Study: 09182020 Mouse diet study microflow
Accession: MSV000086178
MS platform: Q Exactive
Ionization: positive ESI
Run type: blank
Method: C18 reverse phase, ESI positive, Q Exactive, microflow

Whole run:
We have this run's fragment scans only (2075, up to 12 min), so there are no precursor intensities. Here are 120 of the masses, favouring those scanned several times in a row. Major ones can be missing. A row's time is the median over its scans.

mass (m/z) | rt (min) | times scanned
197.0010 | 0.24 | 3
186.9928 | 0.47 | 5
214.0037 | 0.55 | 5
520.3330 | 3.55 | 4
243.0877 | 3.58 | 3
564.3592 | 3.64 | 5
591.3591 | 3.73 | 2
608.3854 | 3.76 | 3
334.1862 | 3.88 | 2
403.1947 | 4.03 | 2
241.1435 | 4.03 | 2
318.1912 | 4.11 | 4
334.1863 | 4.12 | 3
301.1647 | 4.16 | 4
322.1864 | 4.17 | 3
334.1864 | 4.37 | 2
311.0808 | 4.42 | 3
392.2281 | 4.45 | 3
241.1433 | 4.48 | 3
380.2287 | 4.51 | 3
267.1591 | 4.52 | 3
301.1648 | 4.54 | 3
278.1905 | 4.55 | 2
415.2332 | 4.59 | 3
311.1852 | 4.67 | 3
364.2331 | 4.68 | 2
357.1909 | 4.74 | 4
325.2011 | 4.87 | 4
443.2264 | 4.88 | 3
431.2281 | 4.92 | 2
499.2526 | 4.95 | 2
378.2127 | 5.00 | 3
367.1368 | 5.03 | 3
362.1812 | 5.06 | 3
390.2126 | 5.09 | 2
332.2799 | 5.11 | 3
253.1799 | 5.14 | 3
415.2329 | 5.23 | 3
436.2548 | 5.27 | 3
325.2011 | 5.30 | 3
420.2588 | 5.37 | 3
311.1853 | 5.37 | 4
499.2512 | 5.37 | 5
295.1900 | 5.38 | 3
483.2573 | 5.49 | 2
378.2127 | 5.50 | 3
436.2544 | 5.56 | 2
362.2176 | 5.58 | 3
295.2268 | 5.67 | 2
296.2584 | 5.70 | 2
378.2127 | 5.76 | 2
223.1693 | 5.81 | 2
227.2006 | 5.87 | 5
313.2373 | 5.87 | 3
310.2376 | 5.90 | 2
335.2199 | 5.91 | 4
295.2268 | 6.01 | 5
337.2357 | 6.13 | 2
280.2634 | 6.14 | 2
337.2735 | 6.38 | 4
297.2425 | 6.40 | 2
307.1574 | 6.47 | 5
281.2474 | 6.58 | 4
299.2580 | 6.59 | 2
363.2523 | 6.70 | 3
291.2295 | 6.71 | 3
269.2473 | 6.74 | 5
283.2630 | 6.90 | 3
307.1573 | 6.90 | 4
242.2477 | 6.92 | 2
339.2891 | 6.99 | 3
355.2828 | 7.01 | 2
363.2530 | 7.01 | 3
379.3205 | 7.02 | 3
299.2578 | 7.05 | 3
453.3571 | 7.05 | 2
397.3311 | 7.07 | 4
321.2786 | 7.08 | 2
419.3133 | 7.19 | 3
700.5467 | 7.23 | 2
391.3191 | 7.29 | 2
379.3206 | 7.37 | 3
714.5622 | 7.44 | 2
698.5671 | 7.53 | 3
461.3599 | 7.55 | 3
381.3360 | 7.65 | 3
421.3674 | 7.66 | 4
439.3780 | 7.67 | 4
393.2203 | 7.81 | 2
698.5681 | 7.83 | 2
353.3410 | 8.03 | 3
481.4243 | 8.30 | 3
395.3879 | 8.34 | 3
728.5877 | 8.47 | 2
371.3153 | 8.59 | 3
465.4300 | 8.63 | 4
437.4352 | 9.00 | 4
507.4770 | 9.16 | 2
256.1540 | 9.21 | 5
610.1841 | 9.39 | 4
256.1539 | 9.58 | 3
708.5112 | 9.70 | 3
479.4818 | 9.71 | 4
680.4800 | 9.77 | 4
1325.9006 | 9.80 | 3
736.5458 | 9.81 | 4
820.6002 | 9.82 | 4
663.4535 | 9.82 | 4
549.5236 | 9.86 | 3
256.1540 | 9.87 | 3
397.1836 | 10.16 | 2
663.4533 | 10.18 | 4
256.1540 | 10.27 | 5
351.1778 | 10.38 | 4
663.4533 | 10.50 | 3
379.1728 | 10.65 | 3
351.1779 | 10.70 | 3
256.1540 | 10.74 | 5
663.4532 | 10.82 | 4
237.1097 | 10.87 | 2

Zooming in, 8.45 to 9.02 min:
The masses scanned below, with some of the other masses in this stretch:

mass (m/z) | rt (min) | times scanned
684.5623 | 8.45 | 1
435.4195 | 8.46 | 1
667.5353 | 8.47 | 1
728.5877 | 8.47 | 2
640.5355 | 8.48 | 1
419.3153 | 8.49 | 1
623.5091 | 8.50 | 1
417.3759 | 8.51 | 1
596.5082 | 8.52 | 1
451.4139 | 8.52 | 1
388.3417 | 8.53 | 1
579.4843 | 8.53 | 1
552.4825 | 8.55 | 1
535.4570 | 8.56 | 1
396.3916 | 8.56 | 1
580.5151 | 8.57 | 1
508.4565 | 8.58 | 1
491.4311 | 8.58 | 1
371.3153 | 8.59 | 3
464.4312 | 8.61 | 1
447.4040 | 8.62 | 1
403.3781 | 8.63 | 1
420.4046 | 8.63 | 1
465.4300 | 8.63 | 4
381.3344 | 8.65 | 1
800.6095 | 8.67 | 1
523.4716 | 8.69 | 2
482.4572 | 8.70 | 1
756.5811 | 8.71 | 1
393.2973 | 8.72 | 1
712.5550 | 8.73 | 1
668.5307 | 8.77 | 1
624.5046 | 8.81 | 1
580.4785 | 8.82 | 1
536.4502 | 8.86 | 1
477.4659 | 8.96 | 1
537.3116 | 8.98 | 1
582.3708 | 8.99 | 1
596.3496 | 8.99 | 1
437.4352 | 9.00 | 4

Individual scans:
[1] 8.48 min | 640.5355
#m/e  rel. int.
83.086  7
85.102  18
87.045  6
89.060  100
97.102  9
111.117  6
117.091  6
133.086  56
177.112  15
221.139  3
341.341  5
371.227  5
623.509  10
[M+NH4]+ of C34H70O9; a weak lead is CCCCCCCCCCCCCCCCCCOCCOCCOCCOCCOCCOCCOCCOCCO or something close to it. (p = 0.63).
Annotated peaks: m/z 83.086 C6H11+; m/z 85.102 C6H13+; m/z 87.045 C4H7O2+; m/z 97.102 C7H13+; m/z 111.117 C8H15+; m/z 117.091 C6H13O2+; m/z 341.341 C22H45O2+; m/z 623.509 C34H71O9+ (NH3 lost)

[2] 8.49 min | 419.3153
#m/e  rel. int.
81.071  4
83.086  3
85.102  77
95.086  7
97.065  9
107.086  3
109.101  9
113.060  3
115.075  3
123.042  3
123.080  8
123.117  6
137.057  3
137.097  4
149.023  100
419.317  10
The ion is C26H43O4+. (p = 1.00). Class: Benzene and substituted derivatives.
Annotated peaks: m/z 85.102 C6H13+; m/z 95.086 C7H11+; m/z 97.065 C6H9O+; m/z 109.101 C8H13+; m/z 149.023 C8H5O3+; m/z 419.317 precursor

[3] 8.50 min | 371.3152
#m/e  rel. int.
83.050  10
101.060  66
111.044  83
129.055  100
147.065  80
C22H42O4, seen as [M+H]+. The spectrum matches Di(2-ethylhexyl) adipate, CCCCC(CC)COC(=O)CCCCC(=O)OCC(CC)CCCC (MSI level 2).
Annotated peaks: m/z 83.050 C5H7O+; m/z 101.060 C5H9O2+; m/z 111.044 C6H7O2+; m/z 129.055 C6H9O3+; m/z 147.065 C6H11O4+

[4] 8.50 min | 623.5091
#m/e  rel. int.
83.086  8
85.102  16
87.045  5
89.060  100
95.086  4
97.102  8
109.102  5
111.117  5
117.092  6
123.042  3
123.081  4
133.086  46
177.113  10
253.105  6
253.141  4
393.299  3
Appears at about the same time as scan 1, and the two masses fit one molecule, C34H70O9, as [M+NH4]+ there and [M+H]+ here. That would make the ion C34H71O9+.
Annotated peaks: m/z 83.086 C6H11+; m/z 85.102 C6H13+; m/z 87.045 C4H7O2+; m/z 97.102 C7H13+; m/z 109.102 C8H13+; m/z 111.117 C8H15+; m/z 117.092 C6H13O2+
Possible structures for C34H70O9 [M+H]+ (probability): CCCCCCCCCCCCCCCCCCOCCOCCOCCOCCOCCOCCOCCOCCO, p=32%; other, p=68%

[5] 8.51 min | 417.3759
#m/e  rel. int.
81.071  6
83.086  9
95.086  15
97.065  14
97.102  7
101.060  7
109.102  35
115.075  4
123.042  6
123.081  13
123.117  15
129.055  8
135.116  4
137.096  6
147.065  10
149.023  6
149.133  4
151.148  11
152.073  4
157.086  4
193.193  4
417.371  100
By mass alone: 151.148 C11H19+, 149.133 C11H17+, 129.055 C6H9O3+, 115.075 C6H11O2+, 109.102 C8H13+, 101.060 C5H9O2+, 97.102 C7H13+, 97.065 C6H9O+, 95.086 C7H11+, 83.086 C6H11+. No formula scored well. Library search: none.

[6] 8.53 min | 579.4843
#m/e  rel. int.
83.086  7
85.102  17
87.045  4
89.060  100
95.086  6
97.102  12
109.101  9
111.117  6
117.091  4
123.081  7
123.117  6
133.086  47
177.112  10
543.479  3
C32H67O8+; most likely C32H66O8 as [M+H]+. No structure assigned. (p = 0.74).
Annotated peaks: m/z 83.086 C6H11+; m/z 85.102 C6H13+; m/z 87.045 C4H7O2+; m/z 95.086 C7H11+; m/z 97.102 C7H13+; m/z 109.101 C8H13+; m/z 111.117 C8H15+; m/z 117.091 C6H13O2+
Possible structures for C32H66O8 [M+H]+ (probability): CCCCCCCCCCCCCCCCCCOCCOCCOCCOCCOCCOCCOCCO, p=46%; other, p=54%

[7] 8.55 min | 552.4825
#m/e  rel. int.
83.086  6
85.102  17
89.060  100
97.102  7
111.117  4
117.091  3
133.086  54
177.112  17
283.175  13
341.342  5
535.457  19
Likely CCCCCCCCCCCCCCCCCCOCCOCCOCCOCCOCCOCCO or a close isomer (C30H62O7, [M+NH4]+). (p = 0.71).
Annotated peaks: m/z 83.086 C6H11+; m/z 85.102 C6H13+; m/z 97.102 C7H13+; m/z 111.117 C8H15+; m/z 283.175 C12H27O7+; m/z 535.457 C30H63O7+ (NH3 lost)

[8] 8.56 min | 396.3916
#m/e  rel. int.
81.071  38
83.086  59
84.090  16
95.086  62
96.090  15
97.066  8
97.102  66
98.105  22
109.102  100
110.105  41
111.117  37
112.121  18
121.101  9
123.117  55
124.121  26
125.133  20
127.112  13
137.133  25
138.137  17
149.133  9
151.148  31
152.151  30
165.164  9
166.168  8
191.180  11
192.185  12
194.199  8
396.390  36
By mass alone: 165.164 C12H21+, 151.148 C11H19+, 149.133 C11H17+, 137.133 C10H17+, 127.112 C8H15O+, 125.133 C9H17+, 111.117 C8H15+, 109.102 C8H13+, 97.102 C7H13+, 97.066 C6H9O+, 95.086 C7H11+, 83.086 C6H11+, 81.071 C6H9+. No formula scored well. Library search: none.

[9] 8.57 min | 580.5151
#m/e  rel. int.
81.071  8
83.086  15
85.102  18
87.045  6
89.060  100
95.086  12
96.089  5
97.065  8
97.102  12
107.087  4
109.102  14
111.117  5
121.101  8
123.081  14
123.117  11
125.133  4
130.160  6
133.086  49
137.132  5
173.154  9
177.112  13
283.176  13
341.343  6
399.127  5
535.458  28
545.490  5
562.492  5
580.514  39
C32H70NO7+; most likely C32H66O7 as [M+NH4]+. No structure assigned. (p = 0.80).
Annotated peaks: m/z 81.071 C6H9+; m/z 83.086 C6H11+; m/z 85.102 C6H13+; m/z 87.045 C4H7O2+; m/z 95.086 C7H11+; m/z 97.065 C6H9O+; m/z 97.102 C7H13+; m/z 107.087 C8H11+; m/z 109.102 C8H13+; m/z 111.117 C8H15+; m/z 125.133 C9H17+; m/z 137.132 C10H17+; m/z 173.154 C10H21O2+; m/z 283.176 C12H27O7+; m/z 535.458 C30H63O7+ (C2H7N lost); m/z 580.514 precursor
Possible structures for C32H66O7 [M+NH4]+ (probability): CCCCCCCCCCCCCCCCCCCCOCCOCCOCCOCCOCCOCCO (in silico), p=16%; CCCCCCCCCCCCCCCCCCOCCOCCOCCOCCOCCOCCOCC, p=3%; other, p=81%

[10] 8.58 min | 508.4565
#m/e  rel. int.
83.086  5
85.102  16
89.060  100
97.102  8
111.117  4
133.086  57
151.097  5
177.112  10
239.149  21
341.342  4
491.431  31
[M+NH4]+ of C28H58O6; a weak lead is 2-[2-[2-[2-(2-octadecoxyethoxy)ethoxy]ethoxy]ethoxy]ethanol, CCCCCCCCCCCCCCCCCCOCCOCCOCCOCCOCCO or something close to it. (p = 0.60).
Annotated peaks: m/z 83.086 C6H11+; m/z 85.102 C6H13+; m/z 97.102 C7H13+; m/z 151.097 C6H15O4+; m/z 239.149 C10H23O6+; m/z 491.431 C28H59O6+ (NH3 lost)

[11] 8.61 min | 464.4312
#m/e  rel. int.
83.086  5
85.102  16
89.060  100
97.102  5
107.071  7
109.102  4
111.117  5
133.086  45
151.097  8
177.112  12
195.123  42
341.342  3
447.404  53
[M+NH4]+ of C26H54O5; a weak lead is 2-[2-[2-(2-octadecoxyethoxy)ethoxy]ethoxy]ethanol, CCCCCCCCCCCCCCCCCCOCCOCCOCCOCCO or something close to it. (p = 0.69). Class: Organooxygen compounds.
Annotated peaks: m/z 83.086 C6H11+; m/z 85.102 C6H13+; m/z 97.102 C7H13+; m/z 107.071 C4H11O3+; m/z 111.117 C8H15+; m/z 151.097 C6H15O4+; m/z 195.123 C8H19O5+; m/z 447.404 C26H55O5+ (NH3 lost)

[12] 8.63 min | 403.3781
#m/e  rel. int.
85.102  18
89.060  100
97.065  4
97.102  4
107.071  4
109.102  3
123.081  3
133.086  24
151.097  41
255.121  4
[M+H]+ of C24H50O4; a weak lead is 2-[2-(2-octadecoxyethoxy)ethoxy]ethanol, CCCCCCCCCCCCCCCCCCOCCOCCOCCO or something close to it. (p = 0.58).
Annotated peaks: m/z 85.102 C6H13+; m/z 97.065 C6H9O+; m/z 151.097 C6H15O4+

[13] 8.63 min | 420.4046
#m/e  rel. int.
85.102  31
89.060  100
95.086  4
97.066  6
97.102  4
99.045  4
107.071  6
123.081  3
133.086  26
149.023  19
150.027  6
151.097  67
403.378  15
Appears at about the same time as scan 12, and together they fit one molecule, C24H50O4, as [M+H]+ there and [M+NH4]+ here. [M+NH4]+ of C24H50O4; a weak lead is 2-[2-(2-octadecoxyethoxy)ethoxy]ethanol, CCCCCCCCCCCCCCCCCCOCCOCCOCCO or something close to it. (p = 0.64).
Annotated peaks: m/z 85.102 C6H13+; m/z 97.066 C6H9O+; m/z 97.102 C7H13+; m/z 99.045 C5H7O2+; m/z 107.071 C4H11O3+; m/z 151.097 C6H15O4+; m/z 403.378 C24H51O4+ (NH3 lost)

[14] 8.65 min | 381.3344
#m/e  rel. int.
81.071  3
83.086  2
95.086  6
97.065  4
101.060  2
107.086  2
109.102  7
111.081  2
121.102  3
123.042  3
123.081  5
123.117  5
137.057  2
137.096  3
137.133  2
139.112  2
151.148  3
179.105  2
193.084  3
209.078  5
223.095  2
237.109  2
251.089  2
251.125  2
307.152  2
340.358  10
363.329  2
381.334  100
By mass alone: 151.148 C11H19+, 137.133 C10H17+, 111.081 C7H11O+, 109.102 C8H13+, 107.086 C8H11+, 101.060 C5H9O2+, 97.065 C6H9O+, 95.086 C7H11+, 83.086 C6H11+, 81.071 C6H9+. No formula scored well. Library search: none.

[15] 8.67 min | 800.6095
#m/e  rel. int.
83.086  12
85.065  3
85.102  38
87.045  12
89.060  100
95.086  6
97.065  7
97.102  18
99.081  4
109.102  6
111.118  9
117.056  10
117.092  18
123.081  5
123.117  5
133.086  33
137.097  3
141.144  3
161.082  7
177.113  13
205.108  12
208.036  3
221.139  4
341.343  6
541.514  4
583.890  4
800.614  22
By mass alone: 133.086 C6H13O3+, 117.092 C6H13O2+, 117.056 C5H9O3+, 111.118 C8H15+, 109.102 C8H13+, 97.102 C7H13+, 97.065 C6H9O+, 95.086 C7H11+, 89.060 C4H9O2+, 87.045 C4H7O2+, 85.102 C6H13+, 83.086 C6H11+. Commonly read as 133.086 (polyethylene glycol unit), 89.060 (polyethylene glycol unit), though other structures fit. No formula scored well. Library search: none.

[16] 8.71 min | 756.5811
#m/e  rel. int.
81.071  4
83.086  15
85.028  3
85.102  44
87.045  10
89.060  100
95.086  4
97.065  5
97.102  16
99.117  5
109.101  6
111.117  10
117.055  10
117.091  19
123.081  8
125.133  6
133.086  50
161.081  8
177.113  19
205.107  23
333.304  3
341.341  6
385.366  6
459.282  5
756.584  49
C39H82NO12+; most likely C39H78O12 as [M+NH4]+. No structure assigned. (p = 0.81).
Annotated peaks: m/z 81.071 C6H9+; m/z 83.086 C6H11+; m/z 85.102 C6H13+; m/z 87.045 C4H7O2+; m/z 89.060 C4H9O2+; m/z 95.086 C7H11+; m/z 97.065 C6H9O+; m/z 97.102 C7H13+; m/z 99.117 C7H15+; m/z 109.101 C8H13+; m/z 111.117 C8H15+; m/z 117.055 C5H9O3+; m/z 117.091 C6H13O2+; m/z 125.133 C9H17+; m/z 133.086 C6H13O3+; m/z 161.081 C7H13O4+; m/z 177.113 C8H17O4+; m/z 205.107 C9H17O5+; m/z 459.282 C20H43O11+; m/z 756.584 precursor

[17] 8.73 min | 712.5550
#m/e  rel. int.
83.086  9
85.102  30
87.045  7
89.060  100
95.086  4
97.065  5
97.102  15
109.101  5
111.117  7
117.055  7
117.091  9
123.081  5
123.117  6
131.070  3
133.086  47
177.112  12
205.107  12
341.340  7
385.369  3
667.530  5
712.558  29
C37H78NO11+; most likely C37H74O11 as [M+NH4]+. No structure assigned. (p = 0.81).
Annotated peaks: m/z 83.086 C6H11+; m/z 85.102 C6H13+; m/z 87.045 C4H7O2+; m/z 97.065 C6H9O+; m/z 97.102 C7H13+; m/z 109.101 C8H13+; m/z 111.117 C8H15+; m/z 117.055 C5H9O3+; m/z 117.091 C6H13O2+; m/z 712.558 precursor

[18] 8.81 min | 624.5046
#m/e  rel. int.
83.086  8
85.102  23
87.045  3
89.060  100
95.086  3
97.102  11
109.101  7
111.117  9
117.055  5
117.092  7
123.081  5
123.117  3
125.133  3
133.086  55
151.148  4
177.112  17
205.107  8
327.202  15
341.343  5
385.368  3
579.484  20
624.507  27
Tentative composition C33H70NO9+. (p = 0.83).
Annotated peaks: m/z 83.086 C6H11+; m/z 85.102 C6H13+; m/z 97.102 C7H13+; m/z 109.101 C8H13+; m/z 111.117 C8H15+; m/z 117.055 C5H9O3+; m/z 117.092 C6H13O2+; m/z 151.148 C11H19+; m/z 205.107 C9H17O5+; m/z 327.202 C14H31O8+; m/z 341.343 C22H45O2+; m/z 579.484 C32H67O8+ (CH3NO lost); m/z 624.507 precursor

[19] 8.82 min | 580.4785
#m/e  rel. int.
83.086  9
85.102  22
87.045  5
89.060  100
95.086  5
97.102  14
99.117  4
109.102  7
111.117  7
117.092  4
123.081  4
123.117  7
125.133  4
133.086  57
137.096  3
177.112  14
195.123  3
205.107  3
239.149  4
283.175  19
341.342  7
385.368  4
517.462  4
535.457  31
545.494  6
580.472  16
C31H66NO8+; most likely C31H62O8 as [M+NH4]+. No structure assigned. (p = 0.85).
Annotated peaks: m/z 83.086 C6H11+; m/z 85.102 C6H13+; m/z 87.045 C4H7O2+; m/z 95.086 C7H11+; m/z 97.102 C7H13+; m/z 109.102 C8H13+; m/z 111.117 C8H15+; m/z 117.092 C6H13O2+; m/z 341.342 C22H45O2+; m/z 385.368 C24H49O3+; m/z 535.457 C30H63O7+ (CH3NO lost)

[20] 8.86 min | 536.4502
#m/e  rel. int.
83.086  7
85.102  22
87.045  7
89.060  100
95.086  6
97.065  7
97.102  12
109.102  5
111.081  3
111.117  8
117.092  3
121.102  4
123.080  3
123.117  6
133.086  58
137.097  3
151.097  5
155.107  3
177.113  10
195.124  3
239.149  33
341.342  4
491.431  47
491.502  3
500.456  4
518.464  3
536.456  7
C29H62NO7+; most likely C29H58O7 as [M+NH4]+. No structure assigned. (p = 0.86).
Annotated peaks: m/z 83.086 C6H11+; m/z 85.102 C6H13+; m/z 87.045 C4H7O2+; m/z 95.086 C7H11+; m/z 97.065 C6H9O+; m/z 97.102 C7H13+; m/z 109.102 C8H13+; m/z 111.117 C8H15+; m/z 151.097 C6H15O4+; m/z 239.149 C10H23O6+; m/z 341.342 C22H45O2+; m/z 491.431 C28H59O6+ (CH3NO lost); m/z 536.456 precursor

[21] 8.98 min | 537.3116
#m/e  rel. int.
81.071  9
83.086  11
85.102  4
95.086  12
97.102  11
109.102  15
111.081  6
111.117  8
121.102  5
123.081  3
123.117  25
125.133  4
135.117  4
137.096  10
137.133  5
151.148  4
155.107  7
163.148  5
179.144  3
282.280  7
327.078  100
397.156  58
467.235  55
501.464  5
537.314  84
C33H46O4P+; most likely C33H45O4P as [M+H]+. No structure assigned. (p = 0.71).
Annotated peaks: m/z 81.071 C6H9+; m/z 83.086 C6H11+; m/z 85.102 C6H13+; m/z 95.086 C7H11+; m/z 97.102 C7H13+; m/z 109.102 C8H13+; m/z 111.081 C7H11O+; m/z 111.117 C8H15+; m/z 125.133 C9H17+; m/z 137.133 C10H17+; m/z 151.148 C11H19+; m/z 163.148 C12H19+; m/z 327.078 C18H16O4P+; m/z 397.156 C23H26O4P+; m/z 467.235 C28H36O4P+ (C5H10 lost); m/z 537.314 precursor
Possible structures for C33H45O4P [M+H]+ (probability): tris[4-(2-methylbutan-2-yl)phenyl] phosphate, CCC(C)(C)c1ccc(OP(=O)(Oc2ccc(C(C)(C)CC)cc2)Oc2ccc(C(C)(C)CC)cc2)cc1, p=49%; tris[2-(2-methylbutan-2-yl)phenyl] phosphate, CCC(C)(C)c1ccccc1OP(=O)(Oc1ccccc1C(C)(C)CC)Oc1ccccc1C(C)(C)CC, p=3%; tris(4-pentan-3-ylphenyl) phosphate, CCC(CC)c1ccc(OP(=O)(Oc2ccc(C(CC)CC)cc2)Oc2ccc(C(CC)CC)cc2)cc1, p=3%; other, p=45%

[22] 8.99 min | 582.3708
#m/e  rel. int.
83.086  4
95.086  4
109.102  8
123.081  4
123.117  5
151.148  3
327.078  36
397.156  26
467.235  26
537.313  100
Mass differences fit C2H7N to 537.313. By mass alone: 109.102 C8H13+. Tentative formulas, best first: C35H53NO4P+, score 0.11. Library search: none.

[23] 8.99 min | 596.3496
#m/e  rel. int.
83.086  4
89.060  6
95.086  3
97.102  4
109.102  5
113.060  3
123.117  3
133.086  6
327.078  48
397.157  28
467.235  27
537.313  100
By mass alone: 133.086 C6H13O3+, 109.102 C8H13+, 89.060 C4H9O2+. No formula scored well. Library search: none.

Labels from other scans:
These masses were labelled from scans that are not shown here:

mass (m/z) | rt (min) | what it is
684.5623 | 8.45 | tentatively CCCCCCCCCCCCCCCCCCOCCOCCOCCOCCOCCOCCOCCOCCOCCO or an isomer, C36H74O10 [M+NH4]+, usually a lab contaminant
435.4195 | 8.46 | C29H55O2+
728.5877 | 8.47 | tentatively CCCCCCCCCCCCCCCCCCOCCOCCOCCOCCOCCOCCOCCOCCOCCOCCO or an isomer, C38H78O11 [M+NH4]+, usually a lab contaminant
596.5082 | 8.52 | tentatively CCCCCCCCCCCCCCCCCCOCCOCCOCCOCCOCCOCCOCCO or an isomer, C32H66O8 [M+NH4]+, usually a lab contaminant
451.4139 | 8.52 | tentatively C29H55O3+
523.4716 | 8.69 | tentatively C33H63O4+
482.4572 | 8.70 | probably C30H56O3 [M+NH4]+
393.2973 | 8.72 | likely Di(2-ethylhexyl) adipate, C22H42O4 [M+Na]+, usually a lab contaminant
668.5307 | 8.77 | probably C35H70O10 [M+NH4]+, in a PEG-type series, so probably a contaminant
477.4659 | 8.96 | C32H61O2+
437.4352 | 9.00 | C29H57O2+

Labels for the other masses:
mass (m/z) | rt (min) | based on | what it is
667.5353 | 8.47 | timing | probably [M+H]+ of the molecule that gives 684.5623 (C36H74O10), usually a lab contaminant
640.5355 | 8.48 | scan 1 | tentatively CCCCCCCCCCCCCCCCCCOCCOCCOCCOCCOCCOCCOCCOCCO or an isomer, C34H70O9 [M+NH4]+, usually a lab contaminant
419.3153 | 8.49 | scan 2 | C26H43O4+
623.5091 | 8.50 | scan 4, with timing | probably [M+H]+ of the molecule that gives 640.5355 (tentatively CCCCCCCCCCCCCCCCCCOCCOCCOCCOCCOCCOCCOCCOCCO or an isomer), usually a lab contaminant
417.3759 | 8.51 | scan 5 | unassigned
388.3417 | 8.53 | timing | probably [M+NH4]+ of the molecule that gives 371.3153 (putatively Di(2-ethylhexyl) adipate), usually a lab contaminant
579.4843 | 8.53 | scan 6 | probably C32H66O8 [M+H]+, in a PEG-type series, so probably a contaminant
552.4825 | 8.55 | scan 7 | likely CCCCCCCCCCCCCCCCCCOCCOCCOCCOCCOCCOCCO or an isomer, C30H62O7 [M+NH4]+, usually a lab contaminant
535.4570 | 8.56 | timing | probably [M+H]+ of the molecule that gives 552.4825 (likely CCCCCCCCCCCCCCCCCCOCCOCCOCCOCCOCCOCCO or an isomer), usually a lab contaminant
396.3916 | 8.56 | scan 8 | unassigned
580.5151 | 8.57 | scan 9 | probably C32H66O7 [M+NH4]+
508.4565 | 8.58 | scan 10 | tentatively 2-[2-[2-[2-(2-octadecoxyethoxy)ethoxy]ethoxy]ethoxy]ethanol or an isomer, C28H58O6 [M+NH4]+, usually a lab contaminant
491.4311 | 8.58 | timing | probably [M+H]+ of the molecule that gives 508.4565 (C28H58O6), usually a lab contaminant
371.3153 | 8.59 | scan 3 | putatively Di(2-ethylhexyl) adipate, C22H42O4 [M+H]+, usually a lab contaminant
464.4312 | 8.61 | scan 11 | tentatively 2-[2-[2-(2-octadecoxyethoxy)ethoxy]ethoxy]ethanol or an isomer, C26H54O5 [M+NH4]+, usually a lab contaminant
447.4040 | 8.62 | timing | probably [M+H]+ of the molecule that gives 464.4312 (C26H54O5), usually a lab contaminant
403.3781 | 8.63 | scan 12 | tentatively 2-[2-(2-octadecoxyethoxy)ethoxy]ethanol or an isomer, C24H50O4 [M+H]+, usually a lab contaminant
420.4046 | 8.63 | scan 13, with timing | probably [M+NH4]+ of the molecule that gives 403.3781 (tentatively 2-[2-(2-octadecoxyethoxy)ethoxy]ethanol or an isomer), usually a lab contaminant
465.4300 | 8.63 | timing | probably [M+H]+ of the molecule that gives 482.4572 (C30H56O3)
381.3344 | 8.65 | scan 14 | unassigned
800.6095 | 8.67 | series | likely an ethoxylated polymer, in a series with steps of C2H4O
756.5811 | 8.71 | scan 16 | probably C39H78O12 [M+NH4]+, in a PEG-type series, so probably a contaminant
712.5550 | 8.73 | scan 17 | probably C37H74O11 [M+NH4]+, in a PEG-type series, so probably a contaminant
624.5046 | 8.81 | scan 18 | tentatively C33H70NO9+, in a PEG-type series, so probably a contaminant
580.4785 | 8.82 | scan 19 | probably C31H62O8 [M+NH4]+, in a PEG-type series, so probably a contaminant
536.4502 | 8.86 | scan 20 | probably C29H58O7 [M+NH4]+, in a PEG-type series, so probably a contaminant
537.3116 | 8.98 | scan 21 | probably C33H45O4P [M+H]+
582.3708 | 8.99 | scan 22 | unassigned
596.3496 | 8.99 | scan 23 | unassigned

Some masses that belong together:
- At 8.45 min, 2 masses probably come from one molecule, tentatively CCCCCCCCCCCCCCCCCCOCCOCCOCCOCCOCCOCCOCCOCCOCCO or an isomer (C36H74O10), usually a lab contaminant: 684.5623 [M+NH4]+ and 667.5353 [M+H]+.
- At 8.48 min, 2 masses probably come from one molecule, tentatively CCCCCCCCCCCCCCCCCCOCCOCCOCCOCCOCCOCCOCCOCCO or an isomer (C34H70O9), usually a lab contaminant: 640.5355 [M+NH4]+ and 623.5091 [M+H]+.
- At 8.55 min, 2 masses probably come from one molecule, likely CCCCCCCCCCCCCCCCCCOCCOCCOCCOCCOCCOCCO or an isomer (C30H62O7), usually a lab contaminant: 552.4825 [M+NH4]+ and 535.4570 [M+H]+.
- At 8.58 min, 2 masses probably come from one molecule, tentatively 2-[2-[2-[2-(2-octadecoxyethoxy)ethoxy]ethoxy]ethoxy]ethanol or an isomer (C28H58O6), usually a lab contaminant: 508.4565 [M+NH4]+ and 491.4311 [M+H]+.
- At 8.59 min, 2 masses probably come from one molecule, putatively Di(2-ethylhexyl) adipate (C22H42O4), usually a lab contaminant: 371.3153 [M+H]+ and 388.3417 [M+NH4]+.
- At 8.61 min, 2 masses probably come from one molecule, tentatively 2-[2-[2-(2-octadecoxyethoxy)ethoxy]ethoxy]ethanol or an isomer (C26H54O5), usually a lab contaminant: 464.4312 [M+NH4]+ and 447.4040 [M+H]+.
- At 8.63 min, 2 masses probably come from one molecule, tentatively 2-[2-(2-octadecoxyethoxy)ethoxy]ethanol or an isomer (C24H50O4), usually a lab contaminant: 403.3781 [M+H]+ and 420.4046 [M+NH4]+.
- At 8.70 min, 2 masses probably come from one molecule, C30H56O3: 482.4572 [M+NH4]+ and 465.4300 [M+H]+.